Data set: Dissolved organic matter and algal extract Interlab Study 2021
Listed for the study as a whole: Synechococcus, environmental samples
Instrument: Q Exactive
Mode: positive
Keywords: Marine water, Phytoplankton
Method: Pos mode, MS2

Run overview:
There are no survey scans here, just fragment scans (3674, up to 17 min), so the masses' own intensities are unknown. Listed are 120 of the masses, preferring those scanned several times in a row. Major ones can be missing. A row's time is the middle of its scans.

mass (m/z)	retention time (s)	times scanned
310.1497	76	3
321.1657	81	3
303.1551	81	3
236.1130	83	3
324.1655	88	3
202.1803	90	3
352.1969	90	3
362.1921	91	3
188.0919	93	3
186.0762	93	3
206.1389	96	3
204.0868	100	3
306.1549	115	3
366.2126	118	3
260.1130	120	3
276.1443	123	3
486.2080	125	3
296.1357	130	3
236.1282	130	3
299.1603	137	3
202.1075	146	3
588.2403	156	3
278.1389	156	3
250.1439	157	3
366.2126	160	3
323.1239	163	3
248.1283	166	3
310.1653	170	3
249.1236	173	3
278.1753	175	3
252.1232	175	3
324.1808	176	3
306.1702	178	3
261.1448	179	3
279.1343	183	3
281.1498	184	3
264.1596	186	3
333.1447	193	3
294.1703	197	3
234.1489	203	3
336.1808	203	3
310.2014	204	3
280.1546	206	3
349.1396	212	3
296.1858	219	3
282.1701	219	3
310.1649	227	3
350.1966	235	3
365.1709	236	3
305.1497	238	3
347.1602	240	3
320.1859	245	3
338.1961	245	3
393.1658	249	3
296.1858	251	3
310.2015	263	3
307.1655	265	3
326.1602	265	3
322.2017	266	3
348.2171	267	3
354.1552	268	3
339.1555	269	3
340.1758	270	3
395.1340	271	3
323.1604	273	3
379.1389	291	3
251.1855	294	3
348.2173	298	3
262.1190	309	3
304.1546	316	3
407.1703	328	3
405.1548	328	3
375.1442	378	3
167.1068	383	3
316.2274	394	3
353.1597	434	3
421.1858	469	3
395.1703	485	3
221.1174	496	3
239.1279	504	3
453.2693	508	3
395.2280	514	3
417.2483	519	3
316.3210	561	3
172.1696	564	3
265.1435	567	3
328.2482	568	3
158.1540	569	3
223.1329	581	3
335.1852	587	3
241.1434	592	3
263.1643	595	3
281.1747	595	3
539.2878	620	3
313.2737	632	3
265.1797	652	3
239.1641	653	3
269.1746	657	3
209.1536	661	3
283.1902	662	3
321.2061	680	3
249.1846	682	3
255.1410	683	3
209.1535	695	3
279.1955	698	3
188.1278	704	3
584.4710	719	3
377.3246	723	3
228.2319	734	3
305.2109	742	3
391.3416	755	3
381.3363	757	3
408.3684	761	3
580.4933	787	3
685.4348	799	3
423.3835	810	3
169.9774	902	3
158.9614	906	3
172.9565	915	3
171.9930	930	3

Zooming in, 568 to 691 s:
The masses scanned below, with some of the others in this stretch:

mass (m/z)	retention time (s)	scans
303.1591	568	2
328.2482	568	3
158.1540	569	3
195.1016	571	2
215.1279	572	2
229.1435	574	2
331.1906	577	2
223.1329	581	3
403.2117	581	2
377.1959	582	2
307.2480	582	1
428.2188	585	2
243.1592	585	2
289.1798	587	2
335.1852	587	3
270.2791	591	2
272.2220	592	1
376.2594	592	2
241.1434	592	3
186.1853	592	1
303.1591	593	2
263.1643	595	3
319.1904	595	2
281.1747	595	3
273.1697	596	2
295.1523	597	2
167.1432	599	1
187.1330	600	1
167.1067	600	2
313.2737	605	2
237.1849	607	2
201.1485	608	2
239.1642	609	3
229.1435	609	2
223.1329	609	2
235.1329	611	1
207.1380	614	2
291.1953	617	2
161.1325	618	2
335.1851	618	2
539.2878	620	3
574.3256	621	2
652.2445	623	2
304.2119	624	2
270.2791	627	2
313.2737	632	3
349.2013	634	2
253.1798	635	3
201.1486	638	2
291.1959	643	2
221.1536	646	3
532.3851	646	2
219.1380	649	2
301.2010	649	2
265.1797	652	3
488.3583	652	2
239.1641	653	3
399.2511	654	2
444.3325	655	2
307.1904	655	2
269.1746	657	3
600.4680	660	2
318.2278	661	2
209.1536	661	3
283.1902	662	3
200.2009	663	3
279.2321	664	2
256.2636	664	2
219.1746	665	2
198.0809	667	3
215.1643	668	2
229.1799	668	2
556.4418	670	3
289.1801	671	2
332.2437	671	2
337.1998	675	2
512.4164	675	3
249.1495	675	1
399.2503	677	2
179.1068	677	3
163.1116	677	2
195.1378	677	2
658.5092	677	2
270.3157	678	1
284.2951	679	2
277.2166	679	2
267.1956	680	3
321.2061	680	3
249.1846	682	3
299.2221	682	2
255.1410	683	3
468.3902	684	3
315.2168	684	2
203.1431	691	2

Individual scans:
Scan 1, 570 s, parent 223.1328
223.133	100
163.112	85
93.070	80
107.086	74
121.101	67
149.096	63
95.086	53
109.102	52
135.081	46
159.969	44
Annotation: C13H19O3+; most likely C13H18O3 as [M+H]+. No structure assigned.
Fragment ions:
- 93.070 = C7H9+ (loss of C6H10O3)
- 95.086 = C7H11+ (loss of C6H8O3)
- 107.086 = C8H11+ (loss of C5H8O3)
- 109.102 = C8H13+ (loss of C5H6O3)
- 135.081 = C9H11O+ (loss of C4H8O2)
- 149.096 = C10H13O+ (loss of C3H6O2)
- 163.112 = C11H15O+ (loss of C2H4O2)
- 223.133 = precursor

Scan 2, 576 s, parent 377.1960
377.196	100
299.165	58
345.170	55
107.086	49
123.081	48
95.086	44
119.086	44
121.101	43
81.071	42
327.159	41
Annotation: C21H29O6+; most likely C21H28O6 as [M+H]+. No structure assigned.
Fragment ions:
- 81.071 = C6H9+
- 95.086 = C7H11+
- 107.086 = C8H11+
- 119.086 = C9H11+
- 299.165 = C19H23O3+ (loss of C2H6O3)
- 345.170 = C20H25O5+ (loss of CH4O)
- 377.196 = precursor

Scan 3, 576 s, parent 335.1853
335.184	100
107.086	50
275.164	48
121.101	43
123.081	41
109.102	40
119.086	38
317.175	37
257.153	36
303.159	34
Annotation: Ion formula C19H27O5+; adduct and structure open.
Fragment ions:
- 107.086 = C8H11+
- 109.102 = C8H13+
- 119.086 = C9H11+
- 303.159 = C18H23O4+ (loss of CH4O)
- 317.175 = C19H25O4+ (loss of H2O)
- 335.184 = precursor

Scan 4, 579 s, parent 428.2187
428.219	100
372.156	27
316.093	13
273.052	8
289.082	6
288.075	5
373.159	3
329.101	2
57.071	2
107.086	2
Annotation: Losses from the precursor: C4H8 to 372.156. Small ions: 107.086 C8H11+. Ranked ion formulas (unconfirmed): C23H30N3O5+, score 0.28. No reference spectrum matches.

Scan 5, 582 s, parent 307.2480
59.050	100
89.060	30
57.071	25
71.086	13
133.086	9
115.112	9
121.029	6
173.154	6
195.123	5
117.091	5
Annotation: C16H35O5+; most likely C16H34O5 as [M+H]+. No structure assigned. Class: Organooxygen compounds.
Structure candidates for C16H34O5 [M+H]+, most likely first:
- 3-[3-[3-(3-butoxypropoxy)propoxy]propoxy]propan-1-ol, CCCCOCCCOCCCOCCCOCCCO: 23%
- CCCCOCC(C)OCC(C)OCC(C)OCC(C)O: 14%
- other: 63%
Fragment ions:
- 57.071 = C4H9+
- 59.050 = C3H7O+
- 71.086 = C5H11+
- 89.060 = C4H9O2+
- 115.112 = C7H15O+ (loss of C9H20O4)
- 117.091 = C6H13O2+ (loss of C10H22O3)
- 173.154 = C10H21O2+ (loss of C6H14O3)
- 195.123 = C8H19O5+ (loss of C8H16)

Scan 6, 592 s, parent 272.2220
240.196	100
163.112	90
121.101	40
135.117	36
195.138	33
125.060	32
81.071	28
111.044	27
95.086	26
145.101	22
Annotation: Ion formula C15H30NO3+; adduct and structure open.
Fragment ions:
- 81.071 = C6H9+ (loss of C9H21NO3)
- 95.086 = C7H11+ (loss of C8H19NO3)
- 111.044 = C6H7O2+
- 125.060 = C7H9O2+
- 135.117 = C10H15+
- 145.101 = C11H13+
- 195.138 = C12H19O2+
- 240.196 = C14H26NO2+ (loss of CH4O)

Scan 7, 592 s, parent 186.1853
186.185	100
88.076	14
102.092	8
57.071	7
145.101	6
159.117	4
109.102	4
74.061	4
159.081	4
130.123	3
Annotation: C11H24NO+; most likely C11H23NO as [M+H]+. No structure assigned.
Structure candidates for C11H23NO [M+H]+, most likely first:
- undecanamide, CCCCCCCCCCC(N)=O: 27%
- other: 73%
Fragment ions:
- 57.071 = C4H9+ (loss of C7H15NO)
- 74.061 = C3H8NO+ (loss of C8H16)
- 88.076 = C4H10NO+ (loss of C7H14)
- 102.092 = C5H12NO+ (loss of C6H12)
- 109.102 = C8H13+
- 130.123 = C7H16NO+ (loss of C4H8)
- 186.185 = precursor

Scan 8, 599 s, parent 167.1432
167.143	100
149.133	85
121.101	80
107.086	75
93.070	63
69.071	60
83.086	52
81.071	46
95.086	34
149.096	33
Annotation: Ion formula C11H19O+; adduct and structure open.
Fragment ions:
- 69.071 = C5H9+ (loss of C6H10O)
- 81.071 = C6H9+ (loss of C5H10O)
- 83.086 = C6H11+ (loss of C5H8O)
- 93.070 = C7H9+ (loss of C4H10O)
- 95.086 = C7H11+ (loss of C4H8O)
- 107.086 = C8H11+ (loss of C3H8O)
- 149.133 = C11H17+ (loss of H2O)
- 167.143 = precursor

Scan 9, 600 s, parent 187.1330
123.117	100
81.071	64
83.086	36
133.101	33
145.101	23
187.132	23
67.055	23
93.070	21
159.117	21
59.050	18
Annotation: Ion formula C10H19O3+; adduct and structure open. May be an in-source fragment.
Fragment ions:
- 59.050 = C3H7O+ (loss of C7H12O2)
- 67.055 = C5H7+ (loss of C5H12O3)
- 81.071 = C6H9+ (loss of C4H10O3)
- 83.086 = C6H11+ (loss of C4H8O3)
- 93.070 = C7H9+
- 123.117 = C9H15+ (loss of CH2O2 + H2O)
- 187.132 = precursor

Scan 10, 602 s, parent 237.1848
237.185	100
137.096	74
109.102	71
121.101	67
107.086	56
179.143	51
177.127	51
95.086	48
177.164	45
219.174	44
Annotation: Ion formula C15H25O2+; adduct and structure open.
Fragment ions:
- 95.086 = C7H11+ (loss of C8H14O2)
- 107.086 = C8H11+ (loss of C7H14O2)
- 109.102 = C8H13+ (loss of C7H12O2)
- 137.096 = C9H13O+ (loss of C6H12O)
- 177.127 = C12H17O+ (loss of C3H8O)
- 177.164 = C13H21+ (loss of C2H4O2)
- 179.143 = C12H19O+ (loss of C3H6O)
- 219.174 = C15H23O+ (loss of H2O)
- 237.185 = precursor

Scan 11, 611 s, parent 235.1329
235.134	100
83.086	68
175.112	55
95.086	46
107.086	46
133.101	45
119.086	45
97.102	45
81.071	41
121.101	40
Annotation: C14H19O3+; most likely C14H18O3 as [M+H]+. No structure assigned.
Fragment ions:
- 81.071 = C6H9+ (loss of C8H10O3)
- 83.086 = C6H11+ (loss of C8H8O3)
- 95.086 = C7H11+ (loss of C7H8O3)
- 97.102 = C7H13+ (loss of C7H6O3)
- 107.086 = C8H11+ (loss of C6H8O3)
- 119.086 = C9H11+ (loss of C5H8O3)
- 175.112 = C12H15O+ (loss of C2H4O2)
- 235.134 = precursor

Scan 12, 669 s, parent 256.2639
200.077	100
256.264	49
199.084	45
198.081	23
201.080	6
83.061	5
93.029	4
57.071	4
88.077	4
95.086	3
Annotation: Tentative composition C16H34NO+. A better scan would help confirm this. Some main peaks are unassigned, so the spectrum may be mixed.

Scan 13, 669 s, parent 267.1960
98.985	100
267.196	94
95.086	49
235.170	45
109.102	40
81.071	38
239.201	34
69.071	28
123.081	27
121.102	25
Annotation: Ion formula C16H27O3+; adduct and structure open.
Fragment ions:
- 69.071 = C5H9+ (loss of C11H18O3)
- 81.071 = C6H9+ (loss of C10H18O3)
- 95.086 = C7H11+ (loss of C9H16O3)
- 109.102 = C8H13+ (loss of C8H14O3)
- 235.170 = C15H23O2+ (loss of CH4O)
- 239.201 = C15H27O2+ (loss of CO)
- 267.196 = precursor

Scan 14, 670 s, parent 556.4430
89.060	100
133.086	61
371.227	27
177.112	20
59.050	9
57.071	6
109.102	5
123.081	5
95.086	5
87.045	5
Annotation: Likely Octaethylene glycol monododecyl ether, CCCCCCCCCCCCOCCOCCOCCOCCOCCOCCOCCOCCO or a close isomer (C28H58O9, [M+NH4]+).
Fragment ions:
- 57.071 = C4H9+
- 59.050 = C3H7O+
- 87.045 = C4H7O2+
- 89.060 = C4H9O2+
- 95.086 = C7H11+
- 109.102 = C8H13+
- 177.112 = C8H17O4+

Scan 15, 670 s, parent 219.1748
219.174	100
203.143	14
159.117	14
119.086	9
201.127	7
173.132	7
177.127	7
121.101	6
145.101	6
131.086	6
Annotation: Ion formula C15H23O+; adduct and structure open.
Structure candidates for C15H24O2 [M+H-H2O]+, most likely first:
- 3,5-Di-tert-butyl-4-hydroxybenzyl alcohol, CC(C)(C)c1cc(CO)cc(C(C)(C)C)c1O: 16%
- C=C1CC2(O)OC3(CC2C(C)C)C(C)CCC13: 5%
- other: 79%
Fragment ions:
- 119.086 = C9H11+ (loss of C6H12O)
- 131.086 = C10H11+ (loss of C5H12O)
- 145.101 = C11H13+ (loss of C4H10O)
- 159.117 = C12H15+ (loss of C3H8O)
- 173.132 = C13H17+ (loss of C2H6O)
- 177.127 = C12H17O+ (loss of C3H6)
- 203.143 = C14H19O+ (loss of CH4)
- 219.174 = precursor

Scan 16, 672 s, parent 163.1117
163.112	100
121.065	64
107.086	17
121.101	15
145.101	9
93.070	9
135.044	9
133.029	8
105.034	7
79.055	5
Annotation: Ion formula C11H15O+; adduct and structure open.
Fragment ions:
- 79.055 = C6H7+ (loss of C5H8O)
- 93.070 = C7H9+ (loss of C4H6O)
- 105.034 = C7H5O+ (loss of C4H10)
- 107.086 = C8H11+ (loss of C3H4O)
- 121.065 = C8H9O+ (loss of C3H6)
- 145.101 = C11H13+ (loss of H2O)
- 163.112 = precursor

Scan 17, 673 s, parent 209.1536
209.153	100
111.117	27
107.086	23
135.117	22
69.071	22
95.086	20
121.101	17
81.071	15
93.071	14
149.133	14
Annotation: Ion formula C13H21O2+; adduct and structure open.
Fragment ions:
- 69.071 = C5H9+ (loss of C8H12O2)
- 81.071 = C6H9+ (loss of C7H12O2)
- 93.071 = C7H9+ (loss of C6H12O2)
- 95.086 = C7H11+ (loss of C6H10O2)
- 107.086 = C8H11+ (loss of C5H10O2)
- 111.117 = C8H15+ (loss of C5H6O2)
- 135.117 = C10H15+ (loss of C3H6O2)
- 149.133 = C11H17+ (loss of C2H4O2)
- 209.153 = precursor

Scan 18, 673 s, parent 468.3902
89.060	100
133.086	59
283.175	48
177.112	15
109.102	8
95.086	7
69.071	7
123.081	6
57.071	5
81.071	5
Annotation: C24H54NO7+; most likely C24H50O7 as [M+NH4]+. No structure assigned. Class: Organooxygen compounds.
Structure candidates for C24H50O7 [M+NH4]+, most likely first:
- Hexaethylene glycol monododecyl ether, CCCCCCCCCCCCOCCOCCOCCOCCOCCOCCO: 38%
- CCCCCCCCCCC(C)OCCOCCOCCOCCOCCOCCO (in silico): 5%
- other: 57%
Fragment ions:
- 57.071 = C4H9+
- 69.071 = C5H9+
- 81.071 = C6H9+
- 95.086 = C7H11+
- 109.102 = C8H13+
- 283.175 = C12H27O7+ (loss of C12H27N)

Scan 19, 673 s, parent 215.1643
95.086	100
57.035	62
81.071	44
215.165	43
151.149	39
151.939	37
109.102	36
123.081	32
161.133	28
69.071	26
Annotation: C12H23O3+; most likely C12H22O3 as [M+H]+. No structure assigned.
Structure candidates for C12H22O3 [M+H]+, most likely first:
- 10-oxododecanoic acid, CCC(=O)CCCCCCCCC(=O)O: 25%
- other: 75%
Fragment ions:
- 57.035 = C3H5O+ (loss of C9H18O2)
- 69.071 = C5H9+ (loss of C7H14O3)
- 81.071 = C6H9+ (loss of C6H14O3)
- 95.086 = C7H11+ (loss of C5H12O3)
- 109.102 = C8H13+ (loss of C4H10O3)
- 151.149 = C11H19+ (loss of CH2O2 + H2O)
- 161.133 = C12H17+ (loss of 3 H2O)
- 215.165 = precursor

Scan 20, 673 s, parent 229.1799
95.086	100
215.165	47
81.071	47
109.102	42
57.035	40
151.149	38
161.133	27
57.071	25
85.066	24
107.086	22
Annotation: C13H25O3+; most likely C13H24O3 as [M+H]+. No structure assigned.
Fragment ions:
- 57.035 = C3H5O+ (loss of C10H20O2)
- 57.071 = C4H9+ (loss of C9H16O3)
- 81.071 = C6H9+ (loss of C7H16O3)
- 85.066 = C5H9O+ (loss of C8H16O2)
- 95.086 = C7H11+ (loss of C6H14O3)
- 107.086 = C8H11+
- 109.102 = C8H13+ (loss of C5H12O3)
- 151.149 = C11H19+ (loss of C2H6O3)
- 161.133 = C12H17+
- 215.165 = C12H23O3+ (loss of CH2)

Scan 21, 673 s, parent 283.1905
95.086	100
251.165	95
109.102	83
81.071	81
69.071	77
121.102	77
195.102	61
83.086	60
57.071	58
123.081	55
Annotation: Ion formula C16H27O4+; adduct and structure open.
Fragment ions:
- 57.071 = C4H9+
- 69.071 = C5H9+
- 81.071 = C6H9+
- 83.086 = C6H11+
- 95.086 = C7H11+ (loss of C9H16O4)
- 109.102 = C8H13+ (loss of C8H14O4)
- 195.102 = C11H15O3+ (loss of C5H12O)
- 251.165 = C15H23O3+ (loss of CH4O)

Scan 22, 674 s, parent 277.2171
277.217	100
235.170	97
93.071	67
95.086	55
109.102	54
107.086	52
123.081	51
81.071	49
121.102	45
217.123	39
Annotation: Ion formula C18H29O2+; adduct and structure open.
Fragment ions:
- 81.071 = C6H9+ (loss of C12H20O2)
- 93.071 = C7H9+ (loss of C11H20O2)
- 95.086 = C7H11+ (loss of C11H18O2)
- 107.086 = C8H11+ (loss of C10H18O2)
- 109.102 = C8H13+ (loss of C10H16O2)
- 235.170 = C15H23O2+ (loss of C3H6)
- 277.217 = precursor

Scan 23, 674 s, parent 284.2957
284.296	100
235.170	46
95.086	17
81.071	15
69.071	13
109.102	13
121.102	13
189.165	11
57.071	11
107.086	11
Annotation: Ion formula C18H38NO+; adduct and structure open.
Fragment ions:
- 57.071 = C4H9+
- 69.071 = C5H9+
- 81.071 = C6H9+
- 95.086 = C7H11+
- 107.086 = C8H11+
- 109.102 = C8H13+
- 284.296 = precursor

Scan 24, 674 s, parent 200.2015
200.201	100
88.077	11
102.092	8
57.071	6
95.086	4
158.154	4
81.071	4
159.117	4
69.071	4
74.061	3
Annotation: C12H26NO+; most likely C12H25NO as [M+H]+. No structure assigned.
Fragment ions:
- 57.071 = C4H9+ (loss of C8H17NO)
- 69.071 = C5H9+ (loss of C7H17NO)
- 74.061 = C3H8NO+ (loss of C9H18)
- 81.071 = C6H9+
- 88.077 = C4H10NO+ (loss of C8H16)
- 95.086 = C7H11+
- 102.092 = C5H12NO+ (loss of C7H14)
- 158.154 = C9H20NO+ (loss of C3H6)
- 200.201 = precursor

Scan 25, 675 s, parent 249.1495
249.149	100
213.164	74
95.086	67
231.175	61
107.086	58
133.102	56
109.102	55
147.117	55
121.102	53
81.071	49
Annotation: C15H21O3+; most likely C15H20O3 as [M+H]+. No structure assigned.
Fragment ions:
- 81.071 = C6H9+ (loss of C9H12O3)
- 95.086 = C7H11+ (loss of C8H10O3)
- 107.086 = C8H11+ (loss of C7H10O3)
- 109.102 = C8H13+ (loss of C7H8O3)
- 147.117 = C11H15+ (loss of C4H6O3)
- 249.149 = precursor

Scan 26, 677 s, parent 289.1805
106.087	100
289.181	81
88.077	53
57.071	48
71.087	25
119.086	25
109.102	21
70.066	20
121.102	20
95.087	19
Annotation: Small ions: 119.086 C9H11+, 109.102 C8H13+, 88.077 C4H10NO+. No confident formula. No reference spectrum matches.

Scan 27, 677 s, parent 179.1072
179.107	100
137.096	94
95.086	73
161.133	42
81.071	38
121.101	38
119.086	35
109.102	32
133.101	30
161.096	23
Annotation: C11H15O2+; most likely C11H14O2 as [M+H]+. No structure assigned.
Structure candidates for C11H14O2 [M+H]+, most likely first:
- 3-acetyl-2,4,4-trimethylcyclohexa-2,5-dien-1-one, CC(=O)C1=C(C)C(=O)C=CC1(C)C: 16%
- 2,6-dimethyl-6-(2-oxopropyl)cyclohexa-2,4-dien-1-one, CC(=O)CC1(C)C=CC=C(C)C1=O: 10%
- 5-acetyl-4,6,6-trimethylcyclohexa-2,4-dien-1-one, CC(=O)C1=C(C)C=CC(=O)C1(C)C: 7%
- other: 67%
Fragment ions:
- 81.071 = C6H9+ (loss of C5H6O2)
- 95.086 = C7H11+ (loss of C4H4O2)
- 109.102 = C8H13+ (loss of C3H2O2)
- 119.086 = C9H11+ (loss of C2H4O2)
- 137.096 = C9H13O+ (loss of C2H2O)
- 161.096 = C11H13O+ (loss of H2O)
- 179.107 = precursor

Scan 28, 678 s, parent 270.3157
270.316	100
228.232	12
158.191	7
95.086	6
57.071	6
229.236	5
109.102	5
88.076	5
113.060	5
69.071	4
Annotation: Tentative composition C18H40N+. A better scan would help confirm this.

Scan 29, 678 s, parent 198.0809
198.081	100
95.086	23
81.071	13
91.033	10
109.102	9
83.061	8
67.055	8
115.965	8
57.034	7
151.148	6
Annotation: C7H12N5S+; most likely C7H11N5S as [M+H]+. No structure assigned.
Structure candidates for C7H11N5S [M+H]+, most likely first:
- 2-N-cyclopropyl-6-methylsulfanyl-1,3,5-triazine-2,4-diamine, CSc1nc(N)nc(NC2CC2)n1: 46%
- 6-methylsulfanyl-2-N-prop-2-enyl-1,3,5-triazine-2,4-diamine, C=CCNc1nc(N)nc(SC)n1: 7%
- other: 47%
Fragment ions:
- 83.061 = C4H7N2+ (loss of C3H5N3S)
- 91.033 = C2H7N2S+ (loss of C5H5N3)
- 198.081 = precursor

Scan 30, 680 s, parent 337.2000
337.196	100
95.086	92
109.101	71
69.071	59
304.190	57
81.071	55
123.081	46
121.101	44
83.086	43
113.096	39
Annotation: Small ions: 113.096 C7H13O+, 109.101 C8H13+, 95.086 C7H11+, 83.086 C6H11+, 81.071 C6H9+, 69.071 C5H9+. Ranked ion formulas (unconfirmed): C19H29O5+, score 0.36. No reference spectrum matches.

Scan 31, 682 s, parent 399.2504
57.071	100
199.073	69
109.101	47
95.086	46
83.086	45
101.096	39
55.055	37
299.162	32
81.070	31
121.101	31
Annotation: Tentatively Tri(butoxyethyl)phosphate, CCCCOCCOP(=O)(OCCOCCCC)OCCOCCCC (C18H39O7P, [M+H]+).
Structure candidates for C18H39O7P [M+H]+, most likely first:
- Tri(butoxyethyl)phosphate, CCCCOCCOP(=O)(OCCOCCCC)OCCOCCCC: 66%
- tris[2-(2-methylpropoxy)ethyl] phosphate, CC(C)COCCOP(=O)(OCCOCC(C)C)OCCOCC(C)C: 3%
- tris(2-butan-2-yloxyethyl) phosphate, CCC(C)OCCOP(=O)(OCCOC(C)CC)OCCOC(C)CC: 3%
- other: 28%
Fragment ions:
- 55.055 = C4H7+
- 57.071 = C4H9+
- 81.070 = C6H9+
- 83.086 = C6H11+
- 95.086 = C7H11+
- 101.096 = C6H13O+
- 109.101 = C8H13+
- 199.073 = C6H16O5P+
- 299.162 = C12H28O6P+ (loss of C6H12O)

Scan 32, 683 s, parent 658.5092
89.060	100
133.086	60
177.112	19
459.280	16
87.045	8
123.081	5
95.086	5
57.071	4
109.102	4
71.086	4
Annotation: C33H72NO11+; most likely C33H68O11 as [M+NH4]+. No structure assigned.
Structure candidates for C33H68O11 [M+NH4]+, most likely first:
- C13-Alcohol-10-ethoxylate, CCCCCCCCCCCCCOCCOCCOCCOCCOCCOCCOCCOCCOCCOCCO: 22%
- CCCCCCCCCCCC(C)OCCOCCOCCOCCOCCOCCOCCOCCOCCOCCO: 20%
- CC(C)CCCCCCCCCCOCCOCCOCCOCCOCCOCCOCCOCCOCCOCCO: 5%
- other: 53%
Fragment ions:
- 57.071 = C4H9+
- 71.086 = C5H11+
- 87.045 = C4H7O2+
- 89.060 = C4H9O2+
- 95.086 = C7H11+
- 109.102 = C8H13+
- 177.112 = C8H17O4+
- 459.280 = C20H43O11+ (loss of C13H29N)

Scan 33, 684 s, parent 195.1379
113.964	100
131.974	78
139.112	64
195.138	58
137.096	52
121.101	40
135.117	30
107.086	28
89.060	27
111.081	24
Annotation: C12H19O2+; most likely C12H18O2 as [M+H]+. No structure assigned.
Fragment ions:
- 107.086 = C8H11+ (loss of C4H8O2)
- 111.081 = C7H11O+ (loss of C5H8O)
- 135.117 = C10H15+ (loss of C2H4O2)
- 137.096 = C9H13O+ (loss of C3H6O)
- 139.112 = C9H15O+ (loss of C3H4O)
- 195.138 = precursor

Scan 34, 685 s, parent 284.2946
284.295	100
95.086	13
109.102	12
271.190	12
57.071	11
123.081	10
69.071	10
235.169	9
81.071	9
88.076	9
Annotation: C18H38NO+; most likely C18H37NO as [M+H]+. No structure assigned.
Fragment ions:
- 57.071 = C4H9+
- 69.071 = C5H9+
- 81.071 = C6H9+
- 88.076 = C4H10NO+ (loss of C14H28)
- 95.086 = C7H11+
- 109.102 = C8H13+
- 284.295 = precursor

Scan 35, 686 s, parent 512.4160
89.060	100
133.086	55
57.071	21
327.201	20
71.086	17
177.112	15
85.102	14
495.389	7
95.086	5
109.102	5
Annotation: Level 3: related to the [M+NH4]+ ion of Polidocanol, CCCCCCCCCCCCOCCOCCOCCOCCOCCOCCOCCOCCOCCO, with -C4H8O2 (-88.0524 Da). That gives C26H54O8 ([M+NH4]+). The formula is firmer than the structure.
Fragment ions:
- 57.071 = C4H9+
- 71.086 = C5H11+
- 85.102 = C6H13+
- 89.060 = C4H9O2+
- 177.112 = C8H17O4+
- 495.389 = C26H55O8+ (loss of NH3)

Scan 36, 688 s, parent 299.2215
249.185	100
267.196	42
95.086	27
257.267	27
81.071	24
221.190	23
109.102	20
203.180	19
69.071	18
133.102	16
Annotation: Ion formula C17H31O4+; adduct and structure open.
Fragment ions:
- 69.071 = C5H9+
- 81.071 = C6H9+
- 95.086 = C7H11+
- 109.102 = C8H13+ (loss of C9H18O4)
- 203.180 = C15H23+
- 221.190 = C15H25O+ (loss of C2H6O3)
- 249.185 = C16H25O2+
- 267.196 = C16H27O3+ (loss of CH4O)

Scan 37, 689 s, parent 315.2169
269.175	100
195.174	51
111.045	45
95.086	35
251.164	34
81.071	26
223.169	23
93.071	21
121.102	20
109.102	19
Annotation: C17H31O5+; most likely C17H30O5 as [M+H]+. No structure assigned.
Fragment ions:
- 81.071 = C6H9+
- 93.071 = C7H9+
- 95.086 = C7H11+
- 109.102 = C8H13+
- 111.045 = C6H7O2+
- 195.174 = C13H23O+ (loss of C4H8O4)
- 223.169 = C14H23O2+ (loss of C3H8O3)
- 251.164 = C15H23O3+
- 269.175 = C15H25O4+ (loss of C2H6O)

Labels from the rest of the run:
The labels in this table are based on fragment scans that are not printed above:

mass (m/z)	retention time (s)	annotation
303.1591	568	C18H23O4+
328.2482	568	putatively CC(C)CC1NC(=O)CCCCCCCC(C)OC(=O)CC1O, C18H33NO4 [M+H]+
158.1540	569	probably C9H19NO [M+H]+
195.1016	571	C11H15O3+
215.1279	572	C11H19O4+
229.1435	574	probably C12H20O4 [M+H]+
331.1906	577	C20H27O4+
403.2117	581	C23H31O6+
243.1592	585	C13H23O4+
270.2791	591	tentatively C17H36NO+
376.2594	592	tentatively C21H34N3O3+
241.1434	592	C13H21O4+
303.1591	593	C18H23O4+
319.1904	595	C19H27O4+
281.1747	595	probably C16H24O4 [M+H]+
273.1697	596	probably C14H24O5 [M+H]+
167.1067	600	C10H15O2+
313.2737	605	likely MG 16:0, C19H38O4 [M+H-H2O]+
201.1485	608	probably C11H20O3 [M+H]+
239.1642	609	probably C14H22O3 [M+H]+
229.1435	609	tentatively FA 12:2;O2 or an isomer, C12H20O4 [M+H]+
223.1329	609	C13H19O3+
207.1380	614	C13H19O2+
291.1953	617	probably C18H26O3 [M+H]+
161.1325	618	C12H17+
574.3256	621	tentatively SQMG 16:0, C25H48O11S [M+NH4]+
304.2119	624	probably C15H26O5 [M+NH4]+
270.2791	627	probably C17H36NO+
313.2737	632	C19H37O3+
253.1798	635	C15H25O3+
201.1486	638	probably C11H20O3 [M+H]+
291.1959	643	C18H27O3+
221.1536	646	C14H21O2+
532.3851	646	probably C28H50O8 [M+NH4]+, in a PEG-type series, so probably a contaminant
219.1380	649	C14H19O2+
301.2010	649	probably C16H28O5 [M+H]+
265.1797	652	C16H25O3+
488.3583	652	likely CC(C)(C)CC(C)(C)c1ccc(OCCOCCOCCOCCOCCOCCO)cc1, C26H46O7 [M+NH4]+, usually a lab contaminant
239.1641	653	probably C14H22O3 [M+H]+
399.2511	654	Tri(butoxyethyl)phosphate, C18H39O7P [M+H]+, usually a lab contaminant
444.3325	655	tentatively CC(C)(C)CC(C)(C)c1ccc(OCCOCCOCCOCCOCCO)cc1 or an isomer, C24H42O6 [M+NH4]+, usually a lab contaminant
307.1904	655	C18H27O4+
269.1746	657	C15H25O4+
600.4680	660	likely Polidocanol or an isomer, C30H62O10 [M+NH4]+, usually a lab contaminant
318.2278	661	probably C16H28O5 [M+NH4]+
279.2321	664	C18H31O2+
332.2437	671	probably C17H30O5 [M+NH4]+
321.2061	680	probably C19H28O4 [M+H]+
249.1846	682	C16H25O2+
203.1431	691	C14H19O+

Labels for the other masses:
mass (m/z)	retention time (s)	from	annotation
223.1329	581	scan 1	probably C13H18O3 [M+H]+
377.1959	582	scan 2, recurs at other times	probably C21H28O6 [M+H]+ (perhaps background, or a peak's tail)
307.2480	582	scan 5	probably C16H34O5 [M+H]+
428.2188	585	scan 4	unassigned
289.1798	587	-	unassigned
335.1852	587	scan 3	C19H27O5+
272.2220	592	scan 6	C15H30NO3+
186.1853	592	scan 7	probably C11H23NO [M+H]+
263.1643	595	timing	probably [M+H-H2O]+ of the molecule that gives 281.1747 (C16H24O4)
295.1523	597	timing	probably [M+Na]+ of the molecule that gives 273.1697 (C14H24O5)
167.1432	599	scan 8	C11H19O+
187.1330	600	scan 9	C10H19O3+
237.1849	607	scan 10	C15H25O2+
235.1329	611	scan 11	probably C14H18O3 [M+H]+
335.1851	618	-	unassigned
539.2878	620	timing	probably [M+H-H2O]+ of the molecule that gives 574.3256 (tentatively SQMG 16:0)
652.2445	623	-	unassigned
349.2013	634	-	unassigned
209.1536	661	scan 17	C13H21O2+
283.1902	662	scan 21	C16H27O4+
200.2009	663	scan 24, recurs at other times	probably C12H25NO [M+H]+ (perhaps background, or a peak's tail)
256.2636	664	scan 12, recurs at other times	tentatively C16H34NO+ (the spectrum may be mixed) (perhaps background, or a peak's tail)
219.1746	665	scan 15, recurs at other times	C15H23O+ (perhaps background, or a peak's tail)
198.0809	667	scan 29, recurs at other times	probably C7H11N5S [M+H]+ (perhaps background, or a peak's tail)
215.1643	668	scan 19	probably C12H22O3 [M+H]+
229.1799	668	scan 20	probably C13H24O3 [M+H]+
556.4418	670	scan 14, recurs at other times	likely Octaethylene glycol monododecyl ether or an isomer, C28H58O9 [M+NH4]+, usually a lab contaminant (perhaps background, or a peak's tail)
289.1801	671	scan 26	unassigned
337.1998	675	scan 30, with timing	probably [M+Na]+ of the molecule that gives 332.2437 (C17H30O5)
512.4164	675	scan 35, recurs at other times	probably C26H54O8 [M+NH4]+ (perhaps background, or a peak's tail)
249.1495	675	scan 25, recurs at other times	probably C15H20O3 [M+H]+ (perhaps background, or a peak's tail)
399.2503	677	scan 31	tentatively Tri(butoxyethyl)phosphate, C18H39O7P [M+H]+, usually a lab contaminant
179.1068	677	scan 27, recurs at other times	probably C11H14O2 [M+H]+ (perhaps background, or a peak's tail)
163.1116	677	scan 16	C11H15O+
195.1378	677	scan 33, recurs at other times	probably C12H18O2 [M+H]+ (perhaps background, or a peak's tail)
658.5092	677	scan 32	probably C33H68O11 [M+NH4]+
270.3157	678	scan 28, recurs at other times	tentatively C18H40N+ (perhaps background, or a peak's tail)
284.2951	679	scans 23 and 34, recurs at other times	probably C18H37NO [M+H]+ (perhaps background, or a peak's tail)
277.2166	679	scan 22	C18H29O2+
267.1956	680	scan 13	C16H27O3+
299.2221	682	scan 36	C17H31O4+
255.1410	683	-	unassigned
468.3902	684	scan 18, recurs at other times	probably C24H50O7 [M+NH4]+ (perhaps background, or a peak's tail)
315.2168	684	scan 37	probably C17H30O5 [M+H]+

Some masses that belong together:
- At 595 s, 2 masses probably come from one molecule, C16H24O4: 281.1747 [M+H]+ and 263.1643 [M+H-H2O]+.
- At 596 s, 2 masses probably come from one molecule, C14H24O5: 273.1697 [M+H]+ and 295.1523 [M+Na]+.
- At 621 s, 2 masses probably come from one molecule, tentatively SQMG 16:0 (C25H48O11S): 574.3256 [M+NH4]+ and 539.2878 [M+H-H2O]+.
- At 671 s, 2 masses probably come from one molecule, C17H30O5: 332.2437 [M+NH4]+ and 337.1998 [M+Na]+.